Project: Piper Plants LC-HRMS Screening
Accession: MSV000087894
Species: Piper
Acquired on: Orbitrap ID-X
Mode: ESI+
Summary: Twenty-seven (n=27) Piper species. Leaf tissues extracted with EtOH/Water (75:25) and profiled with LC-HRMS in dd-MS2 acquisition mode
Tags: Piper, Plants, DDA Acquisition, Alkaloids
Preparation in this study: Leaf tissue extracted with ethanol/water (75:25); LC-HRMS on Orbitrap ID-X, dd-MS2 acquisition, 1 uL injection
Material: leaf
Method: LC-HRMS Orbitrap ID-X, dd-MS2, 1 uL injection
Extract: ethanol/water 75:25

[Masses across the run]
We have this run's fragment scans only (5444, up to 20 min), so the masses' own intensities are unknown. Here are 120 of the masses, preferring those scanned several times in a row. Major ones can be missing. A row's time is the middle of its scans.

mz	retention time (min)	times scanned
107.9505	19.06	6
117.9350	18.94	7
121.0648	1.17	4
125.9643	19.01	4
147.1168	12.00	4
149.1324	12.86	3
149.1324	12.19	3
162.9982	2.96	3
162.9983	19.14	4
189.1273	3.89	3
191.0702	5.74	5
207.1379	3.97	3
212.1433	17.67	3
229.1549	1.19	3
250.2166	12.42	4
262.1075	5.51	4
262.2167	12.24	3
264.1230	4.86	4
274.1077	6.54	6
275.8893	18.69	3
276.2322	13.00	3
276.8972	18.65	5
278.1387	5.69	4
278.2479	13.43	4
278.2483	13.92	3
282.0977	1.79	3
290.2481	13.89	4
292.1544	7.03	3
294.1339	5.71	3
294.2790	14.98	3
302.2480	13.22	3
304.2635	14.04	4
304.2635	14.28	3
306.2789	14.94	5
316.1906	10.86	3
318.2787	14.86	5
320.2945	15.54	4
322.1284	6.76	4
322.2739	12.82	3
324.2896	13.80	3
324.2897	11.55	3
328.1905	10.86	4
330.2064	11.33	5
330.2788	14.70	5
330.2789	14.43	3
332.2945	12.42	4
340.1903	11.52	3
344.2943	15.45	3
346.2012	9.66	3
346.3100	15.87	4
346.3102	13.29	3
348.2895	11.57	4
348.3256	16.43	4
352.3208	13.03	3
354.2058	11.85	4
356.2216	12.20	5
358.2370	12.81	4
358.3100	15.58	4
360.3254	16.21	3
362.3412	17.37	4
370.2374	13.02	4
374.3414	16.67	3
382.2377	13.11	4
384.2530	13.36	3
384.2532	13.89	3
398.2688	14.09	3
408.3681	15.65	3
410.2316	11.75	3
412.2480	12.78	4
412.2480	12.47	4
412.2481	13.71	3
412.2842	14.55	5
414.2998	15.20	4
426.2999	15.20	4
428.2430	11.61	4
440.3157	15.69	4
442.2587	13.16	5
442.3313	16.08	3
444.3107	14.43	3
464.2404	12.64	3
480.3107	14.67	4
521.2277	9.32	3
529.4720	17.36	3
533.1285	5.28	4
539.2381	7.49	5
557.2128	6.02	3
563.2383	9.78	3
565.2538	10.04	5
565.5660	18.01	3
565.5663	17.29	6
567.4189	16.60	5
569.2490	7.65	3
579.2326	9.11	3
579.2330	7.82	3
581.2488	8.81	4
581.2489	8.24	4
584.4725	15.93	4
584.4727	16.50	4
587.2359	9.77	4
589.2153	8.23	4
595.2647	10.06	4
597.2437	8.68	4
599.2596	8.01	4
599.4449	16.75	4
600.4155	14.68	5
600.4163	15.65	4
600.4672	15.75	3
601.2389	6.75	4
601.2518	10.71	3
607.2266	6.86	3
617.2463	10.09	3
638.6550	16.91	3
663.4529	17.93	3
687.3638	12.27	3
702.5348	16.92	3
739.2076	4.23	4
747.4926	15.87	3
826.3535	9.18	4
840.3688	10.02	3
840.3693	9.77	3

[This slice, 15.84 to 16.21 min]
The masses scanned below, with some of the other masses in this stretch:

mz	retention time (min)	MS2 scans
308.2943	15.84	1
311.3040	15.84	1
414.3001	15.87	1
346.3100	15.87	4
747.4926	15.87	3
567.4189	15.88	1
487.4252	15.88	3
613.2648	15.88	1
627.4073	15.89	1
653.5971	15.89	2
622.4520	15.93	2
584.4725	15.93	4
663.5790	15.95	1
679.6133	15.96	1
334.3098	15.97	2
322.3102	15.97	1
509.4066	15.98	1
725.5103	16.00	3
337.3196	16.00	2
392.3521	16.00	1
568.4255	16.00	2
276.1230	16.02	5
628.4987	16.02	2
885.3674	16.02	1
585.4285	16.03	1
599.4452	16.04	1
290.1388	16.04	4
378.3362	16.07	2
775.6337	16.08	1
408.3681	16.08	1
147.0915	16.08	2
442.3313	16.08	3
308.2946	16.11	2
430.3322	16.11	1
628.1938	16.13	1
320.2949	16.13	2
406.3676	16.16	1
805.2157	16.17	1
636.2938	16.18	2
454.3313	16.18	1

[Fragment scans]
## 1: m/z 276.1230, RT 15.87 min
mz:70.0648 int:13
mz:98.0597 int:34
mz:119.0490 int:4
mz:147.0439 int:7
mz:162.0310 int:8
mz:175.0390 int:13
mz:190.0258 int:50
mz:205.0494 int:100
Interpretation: The ion is C15H18NO4+. Confidence 1.00.
Fragment ions:
- 70.0648 C4H8N+
- 98.0597 C5H8NO+
- 119.0490 C8H7O+
- 147.0439 C9H7O2+
- 175.0390 C10H7O3+
- 190.0258 C10H6O4+•
- 205.0494 C11H9O4+ loss of C4H9N

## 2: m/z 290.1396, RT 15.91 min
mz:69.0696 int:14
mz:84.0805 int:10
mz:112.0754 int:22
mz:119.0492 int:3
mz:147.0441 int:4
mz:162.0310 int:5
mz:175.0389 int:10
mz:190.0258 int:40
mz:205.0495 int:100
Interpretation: [M+H]+ of C16H19NO4; a weak lead is COc1cc2c(cc1C=CC(=O)N1CCCCC1)OCO2 or something close to it. Confidence 0.52.
Ranked candidates for C16H19NO4 [M+H]+:
- COc1cc2c(cc1C=CC(=O)N1CCCCC1)OCO2 (0.40)
- COc1cc(C=CC(=O)N2CCCCC2)cc2c1OCO2 (0.04)
- not listed (0.56)
Fragment ions:
- 69.0696 C5H9+
- 84.0805 C5H10N+
- 112.0754 C6H10NO+
- 175.0389 C10H7O3+
- 190.0258 C10H6O4+•
- 205.0495 C11H9O4+ loss of C5H11N

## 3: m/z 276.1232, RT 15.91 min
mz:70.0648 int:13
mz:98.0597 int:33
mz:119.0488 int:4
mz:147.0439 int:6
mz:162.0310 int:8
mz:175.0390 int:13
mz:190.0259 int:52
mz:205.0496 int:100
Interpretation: The ion is C15H18NO4+. Confidence 1.00.
Fragment ions:
- 70.0648 C4H8N+
- 98.0597 C5H8NO+
- 119.0488 C8H7O+
- 147.0439 C9H7O2+
- 175.0390 C10H7O3+
- 190.0259 C10H6O4+•
- 205.0496 C11H9O4+ loss of C4H9N

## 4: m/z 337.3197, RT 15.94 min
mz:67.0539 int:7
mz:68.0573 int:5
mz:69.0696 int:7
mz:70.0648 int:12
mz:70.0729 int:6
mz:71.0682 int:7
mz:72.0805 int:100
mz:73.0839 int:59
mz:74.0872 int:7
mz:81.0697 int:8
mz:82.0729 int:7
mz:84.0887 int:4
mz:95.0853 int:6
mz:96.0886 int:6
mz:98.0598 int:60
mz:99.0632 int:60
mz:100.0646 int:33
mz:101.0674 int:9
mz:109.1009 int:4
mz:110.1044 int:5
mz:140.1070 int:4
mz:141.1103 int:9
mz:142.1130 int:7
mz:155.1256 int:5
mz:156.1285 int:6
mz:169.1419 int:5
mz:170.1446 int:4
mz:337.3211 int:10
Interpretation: Best ion formula, uncertain: C21H41N2O+. This ion alone may not settle the call. Confidence 0.51.
Fragment ions:
- 67.0539 C5H7+
- 69.0696 C5H9+
- 70.0648 C4H8N+
- 72.0805 C4H10N+
- 81.0697 C6H9+
- 95.0853 C7H11+
- 98.0598 C5H8NO+
- 109.1009 C8H13+
- 140.1070 C8H14NO+
- 337.3211 C21H41N2O+ (precursor)

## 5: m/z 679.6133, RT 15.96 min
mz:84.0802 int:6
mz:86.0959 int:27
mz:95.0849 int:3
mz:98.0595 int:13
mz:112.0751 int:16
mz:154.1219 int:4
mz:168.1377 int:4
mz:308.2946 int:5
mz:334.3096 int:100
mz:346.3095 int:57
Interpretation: Tentative formulas, best first: C45H79N2O2+ 0.66. Under C45H79N2O2+: fragment formulas: 346.3095 C23H40NO+, 334.3096 C22H40NO+, 308.2946 C20H38NO+, 154.1219 C9H16NO+, 112.0751 C6H10NO+, 98.0595 C5H8NO+, 86.0959 C5H12N+, 84.0802 C5H10N+.

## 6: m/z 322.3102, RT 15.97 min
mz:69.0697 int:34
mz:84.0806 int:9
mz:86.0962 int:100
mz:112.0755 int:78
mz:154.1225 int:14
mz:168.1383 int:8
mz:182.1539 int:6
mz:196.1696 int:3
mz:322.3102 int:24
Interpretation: A weak lead: FA 16:1 amide of piperidine, C21H39NO, [M+H]+. Confidence 0.66.
Fragment ions:
- 69.0697 C5H9+
- 84.0806 C5H10N+
- 86.0962 C5H12N+
- 112.0755 C6H10NO+
- 154.1225 C9H16NO+
- 168.1383 C10H18NO+
- 182.1539 C11H20NO+
- 322.3102 C21H40NO+ (precursor)

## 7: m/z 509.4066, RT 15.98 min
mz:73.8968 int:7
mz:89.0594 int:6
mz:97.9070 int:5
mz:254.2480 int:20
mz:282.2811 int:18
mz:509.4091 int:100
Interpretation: The ion is C31H54N2NaO2+. This ion alone may not settle the call.

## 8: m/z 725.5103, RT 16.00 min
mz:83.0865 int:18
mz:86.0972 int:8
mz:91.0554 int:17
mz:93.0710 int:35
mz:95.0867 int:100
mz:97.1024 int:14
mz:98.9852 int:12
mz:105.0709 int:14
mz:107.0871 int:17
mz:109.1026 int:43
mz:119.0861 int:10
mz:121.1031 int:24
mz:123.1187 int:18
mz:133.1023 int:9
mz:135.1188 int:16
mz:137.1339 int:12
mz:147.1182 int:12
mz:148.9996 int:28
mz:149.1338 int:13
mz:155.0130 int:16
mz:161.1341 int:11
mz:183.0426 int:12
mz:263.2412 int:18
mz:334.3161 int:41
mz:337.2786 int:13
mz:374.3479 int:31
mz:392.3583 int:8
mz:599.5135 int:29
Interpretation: Best ion formula, uncertain: C41H74O8P+.

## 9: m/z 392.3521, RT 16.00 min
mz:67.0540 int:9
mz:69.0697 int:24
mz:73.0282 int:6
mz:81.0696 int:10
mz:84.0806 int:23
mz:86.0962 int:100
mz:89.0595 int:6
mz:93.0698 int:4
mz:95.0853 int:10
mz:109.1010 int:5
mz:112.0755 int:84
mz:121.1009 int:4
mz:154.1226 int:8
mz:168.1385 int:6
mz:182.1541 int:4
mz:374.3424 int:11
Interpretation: A weak lead: FA 20:2;O amide of piperidine, C25H45NO2, [M+H]+. Confidence 0.61.
Fragment ions:
- 67.0540 C5H7+
- 69.0697 C5H9+
- 73.0282 C3H5O2+
- 81.0696 C6H9+
- 84.0806 C5H10N+
- 86.0962 C5H12N+
- 93.0698 C7H9+
- 95.0853 C7H11+
- 109.1010 C8H13+
- 112.0755 C6H10NO+
- 121.1009 C9H13+
- 154.1226 C9H16NO+
- 168.1385 C10H18NO+
- 182.1541 C11H20NO+
- 374.3424 C25H44NO+ loss of H2O

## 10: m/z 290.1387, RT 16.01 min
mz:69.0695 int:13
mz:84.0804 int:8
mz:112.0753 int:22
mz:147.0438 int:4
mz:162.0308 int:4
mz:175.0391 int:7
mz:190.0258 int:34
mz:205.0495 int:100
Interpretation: [M+H]+ of C16H19NO4; a weak lead is COc1cc2c(cc1C=CC(=O)N1CCCCC1)OCO2 or something close to it. Confidence 0.52.
Ranked candidates for C16H19NO4 [M+H]+:
- COc1cc2c(cc1C=CC(=O)N1CCCCC1)OCO2 (0.40)
- COc1cc(C=CC(=O)N2CCCCC2)cc2c1OCO2 (0.04)
- not listed (0.56)
Fragment ions:
- 69.0695 C5H9+
- 84.0804 C5H10N+
- 112.0753 C6H10NO+
- 175.0391 C10H7O3+
- 190.0258 C10H6O4+•
- 205.0495 C11H9O4+ loss of C5H11N

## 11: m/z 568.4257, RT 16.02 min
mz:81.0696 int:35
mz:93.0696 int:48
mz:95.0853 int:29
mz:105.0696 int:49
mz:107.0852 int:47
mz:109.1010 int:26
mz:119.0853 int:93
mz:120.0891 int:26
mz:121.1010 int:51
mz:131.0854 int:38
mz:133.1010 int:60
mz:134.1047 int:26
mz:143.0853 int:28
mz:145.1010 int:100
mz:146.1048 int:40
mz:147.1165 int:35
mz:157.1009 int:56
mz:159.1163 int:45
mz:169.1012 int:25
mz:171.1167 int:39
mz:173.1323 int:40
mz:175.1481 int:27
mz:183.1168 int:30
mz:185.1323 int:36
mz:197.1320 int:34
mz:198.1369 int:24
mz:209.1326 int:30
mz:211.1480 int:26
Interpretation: Fragments with one fitting formula: 173.1323 C13H17+, 171.1167 C13H15+, 169.1012 C13H13+, 159.1163 C12H15+, 157.1009 C12H13+, 147.1165 C11H15+, 145.1010 C11H13+, 143.0853 C11H11+, 133.1010 C10H13+, 131.0854 C10H11+, 121.1010 C9H13+, 119.0853 C9H11+, 109.1010 C8H13+, 107.0852 C8H11+, 105.0696 C8H9+, 95.0853 C7H11+, 93.0696 C7H9+, 81.0696 C6H9+. Tentative formulas, best first: C38H54N3O+ 0.35.

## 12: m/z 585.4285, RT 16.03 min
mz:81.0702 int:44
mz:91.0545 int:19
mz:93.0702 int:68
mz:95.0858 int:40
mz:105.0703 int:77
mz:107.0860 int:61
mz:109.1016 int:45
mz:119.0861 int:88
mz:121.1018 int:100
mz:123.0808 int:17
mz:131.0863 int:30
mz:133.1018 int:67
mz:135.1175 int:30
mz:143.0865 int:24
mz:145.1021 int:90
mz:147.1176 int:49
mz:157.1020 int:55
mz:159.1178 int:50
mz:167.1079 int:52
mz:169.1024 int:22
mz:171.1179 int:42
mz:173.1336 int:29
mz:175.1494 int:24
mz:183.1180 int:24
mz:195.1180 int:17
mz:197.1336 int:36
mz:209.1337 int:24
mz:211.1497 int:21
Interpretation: Fragments with one fitting formula: 123.0808 C8H11O+, 95.0858 C7H11+, 93.0702 C7H9+, 91.0545 C7H7+, 81.0702 C6H9+. Often a marker: 91.0545 (benzyl or tropylium); isomers are possible.

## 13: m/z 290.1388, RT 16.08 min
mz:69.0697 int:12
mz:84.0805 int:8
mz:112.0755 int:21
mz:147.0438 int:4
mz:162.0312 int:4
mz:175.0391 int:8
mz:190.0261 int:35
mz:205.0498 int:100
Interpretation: [M+H]+ of C16H19NO4; a weak lead is COc1cc2c(cc1C=CC(=O)N1CCCCC1)OCO2 or something close to it. Confidence 0.52.
Ranked candidates for C16H19NO4 [M+H]+:
- COc1cc2c(cc1C=CC(=O)N1CCCCC1)OCO2 (0.40)
- COc1cc(C=CC(=O)N2CCCCC2)cc2c1OCO2 (0.04)
- not listed (0.56)
Fragment ions:
- 69.0697 C5H9+
- 84.0805 C5H10N+
- 112.0755 C6H10NO+
- 175.0391 C10H7O3+
- 190.0261 C10H6O4+•
- 205.0498 C11H9O4+ loss of C5H11N

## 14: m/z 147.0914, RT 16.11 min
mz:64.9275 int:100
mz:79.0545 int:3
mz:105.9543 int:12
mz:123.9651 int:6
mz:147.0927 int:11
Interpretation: Best ion formula, uncertain: C9H11N2+. The call may need more than this one scan. Some main peaks are unassigned, so the spectrum may be mixed.

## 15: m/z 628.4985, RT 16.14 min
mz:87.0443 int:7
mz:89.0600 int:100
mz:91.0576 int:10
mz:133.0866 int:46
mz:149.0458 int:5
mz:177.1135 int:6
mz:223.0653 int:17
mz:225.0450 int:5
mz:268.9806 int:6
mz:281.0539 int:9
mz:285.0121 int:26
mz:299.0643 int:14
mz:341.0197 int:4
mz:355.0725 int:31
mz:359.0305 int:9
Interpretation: Likely siloxane background ion. Confidence 0.95.

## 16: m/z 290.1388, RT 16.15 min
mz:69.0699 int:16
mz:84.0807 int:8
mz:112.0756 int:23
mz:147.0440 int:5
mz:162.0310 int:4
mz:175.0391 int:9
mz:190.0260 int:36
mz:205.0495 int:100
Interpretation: [M+H]+ of C16H19NO4; a weak lead is COc1cc2c(cc1C=CC(=O)N1CCCCC1)OCO2 or something close to it. Confidence 0.52.
Ranked candidates for C16H19NO4 [M+H]+:
- COc1cc2c(cc1C=CC(=O)N1CCCCC1)OCO2 (0.40)
- COc1cc(C=CC(=O)N2CCCCC2)cc2c1OCO2 (0.04)
- not listed (0.56)
Fragment ions:
- 69.0699 C5H9+
- 84.0807 C5H10N+
- 112.0756 C6H10NO+
- 147.0440 C9H7O2+
- 175.0391 C10H7O3+
- 190.0260 C10H6O4+•
- 205.0495 C11H9O4+ loss of C5H11N

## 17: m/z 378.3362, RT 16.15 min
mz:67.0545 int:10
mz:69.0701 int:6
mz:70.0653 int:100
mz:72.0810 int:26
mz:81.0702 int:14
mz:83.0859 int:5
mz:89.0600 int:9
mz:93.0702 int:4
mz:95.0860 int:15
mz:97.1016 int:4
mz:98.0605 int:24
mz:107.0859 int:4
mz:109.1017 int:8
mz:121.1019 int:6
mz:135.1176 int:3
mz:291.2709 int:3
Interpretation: Ion C24H44NO2+, likely [M+H]+ of C24H43NO2; structure open. Confidence 0.71.
Fragment ions:
- 67.0545 C5H7+
- 69.0701 C5H9+
- 70.0653 C4H8N+
- 72.0810 C4H10N+
- 81.0702 C6H9+
- 83.0859 C6H11+
- 93.0702 C7H9+
- 95.0860 C7H11+
- 97.1016 C7H13+
- 98.0605 C5H8NO+
- 109.1017 C8H13+
- 121.1019 C9H13+

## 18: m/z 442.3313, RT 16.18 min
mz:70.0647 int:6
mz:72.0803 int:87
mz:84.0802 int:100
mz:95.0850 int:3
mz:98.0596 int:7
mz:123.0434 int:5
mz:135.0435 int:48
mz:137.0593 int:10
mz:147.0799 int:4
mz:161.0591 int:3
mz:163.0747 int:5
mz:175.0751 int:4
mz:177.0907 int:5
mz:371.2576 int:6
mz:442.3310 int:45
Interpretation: Ion C28H44NO3+, likely [M+H]+ of C28H43NO3; structure open. Confidence 0.98. Class: Benzodioxoles.
Ranked candidates for C28H43NO3 [M+H]+:
- O=C(CCCCCCCCCCCCCCC=Cc1ccc2c(c1)OCO2)N1CCCC1 (in silico) (0.19)
- not listed (0.81)
Fragment ions:
- 70.0647 C4H8N+
- 72.0803 C4H10N+
- 84.0802 C5H10N+
- 98.0596 C5H8NO+
- 123.0434 C7H7O2+
- 135.0435 C8H7O2+
- 137.0593 C8H9O2+
- 163.0747 C10H11O2+
- 177.0907 C11H13O2+
- 371.2576 C24H35O3+ loss of C4H9N
- 442.3310 C28H44NO3+ (precursor)

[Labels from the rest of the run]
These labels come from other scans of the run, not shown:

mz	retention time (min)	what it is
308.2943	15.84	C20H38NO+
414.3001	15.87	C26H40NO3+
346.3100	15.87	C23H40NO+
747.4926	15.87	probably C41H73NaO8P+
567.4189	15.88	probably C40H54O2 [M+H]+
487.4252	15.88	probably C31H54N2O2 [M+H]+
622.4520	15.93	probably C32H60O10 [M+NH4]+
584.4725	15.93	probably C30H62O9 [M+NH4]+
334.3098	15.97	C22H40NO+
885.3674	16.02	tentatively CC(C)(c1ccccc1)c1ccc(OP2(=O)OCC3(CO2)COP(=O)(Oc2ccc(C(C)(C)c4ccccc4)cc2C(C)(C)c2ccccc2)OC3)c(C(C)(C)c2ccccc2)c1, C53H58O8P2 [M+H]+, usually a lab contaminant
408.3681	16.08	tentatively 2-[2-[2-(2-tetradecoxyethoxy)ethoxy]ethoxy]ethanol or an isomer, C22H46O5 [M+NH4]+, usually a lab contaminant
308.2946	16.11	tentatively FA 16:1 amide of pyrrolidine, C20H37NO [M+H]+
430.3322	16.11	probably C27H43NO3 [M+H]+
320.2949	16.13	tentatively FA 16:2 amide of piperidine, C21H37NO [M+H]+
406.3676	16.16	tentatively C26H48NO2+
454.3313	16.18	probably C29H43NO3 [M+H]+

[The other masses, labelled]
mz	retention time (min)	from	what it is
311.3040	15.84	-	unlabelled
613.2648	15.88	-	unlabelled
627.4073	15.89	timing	probably [M+Na]+ of the molecule that gives 622.4520 (C32H60O10)
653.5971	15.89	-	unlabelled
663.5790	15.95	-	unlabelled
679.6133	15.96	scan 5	unlabelled
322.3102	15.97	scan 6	tentatively FA 16:1 amide of piperidine, C21H39NO [M+H]+
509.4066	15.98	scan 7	probably C31H54N2NaO2+
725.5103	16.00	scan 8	tentatively C41H74O8P+
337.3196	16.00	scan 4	tentatively C21H41N2O+
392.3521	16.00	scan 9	tentatively FA 20:2;O amide of piperidine, C25H45NO2 [M+H]+
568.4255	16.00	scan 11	unlabelled
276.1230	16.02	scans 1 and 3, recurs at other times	C15H18NO4+ (perhaps background, or a peak's tail)
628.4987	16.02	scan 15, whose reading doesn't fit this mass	unlabelled
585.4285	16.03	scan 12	unlabelled
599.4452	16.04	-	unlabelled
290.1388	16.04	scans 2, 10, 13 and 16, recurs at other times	tentatively COc1cc2c(cc1C=CC(=O)N1CCCCC1)OCO2 or an isomer, C16H19NO4 [M+H]+ (perhaps background, or a peak's tail)
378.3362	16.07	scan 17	probably C24H43NO2 [M+H]+
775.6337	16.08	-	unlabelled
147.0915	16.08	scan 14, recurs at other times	tentatively C9H11N2+ (the spectrum may be mixed) (perhaps background, or a peak's tail)
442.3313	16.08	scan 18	probably C28H43NO3 [M+H]+
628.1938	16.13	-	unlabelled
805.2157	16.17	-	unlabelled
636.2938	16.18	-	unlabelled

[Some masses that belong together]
- At 15.93 min, 2 masses probably come from one molecule, C32H60O10: 622.4520 [M+NH4]+ and 627.4073 [M+Na]+.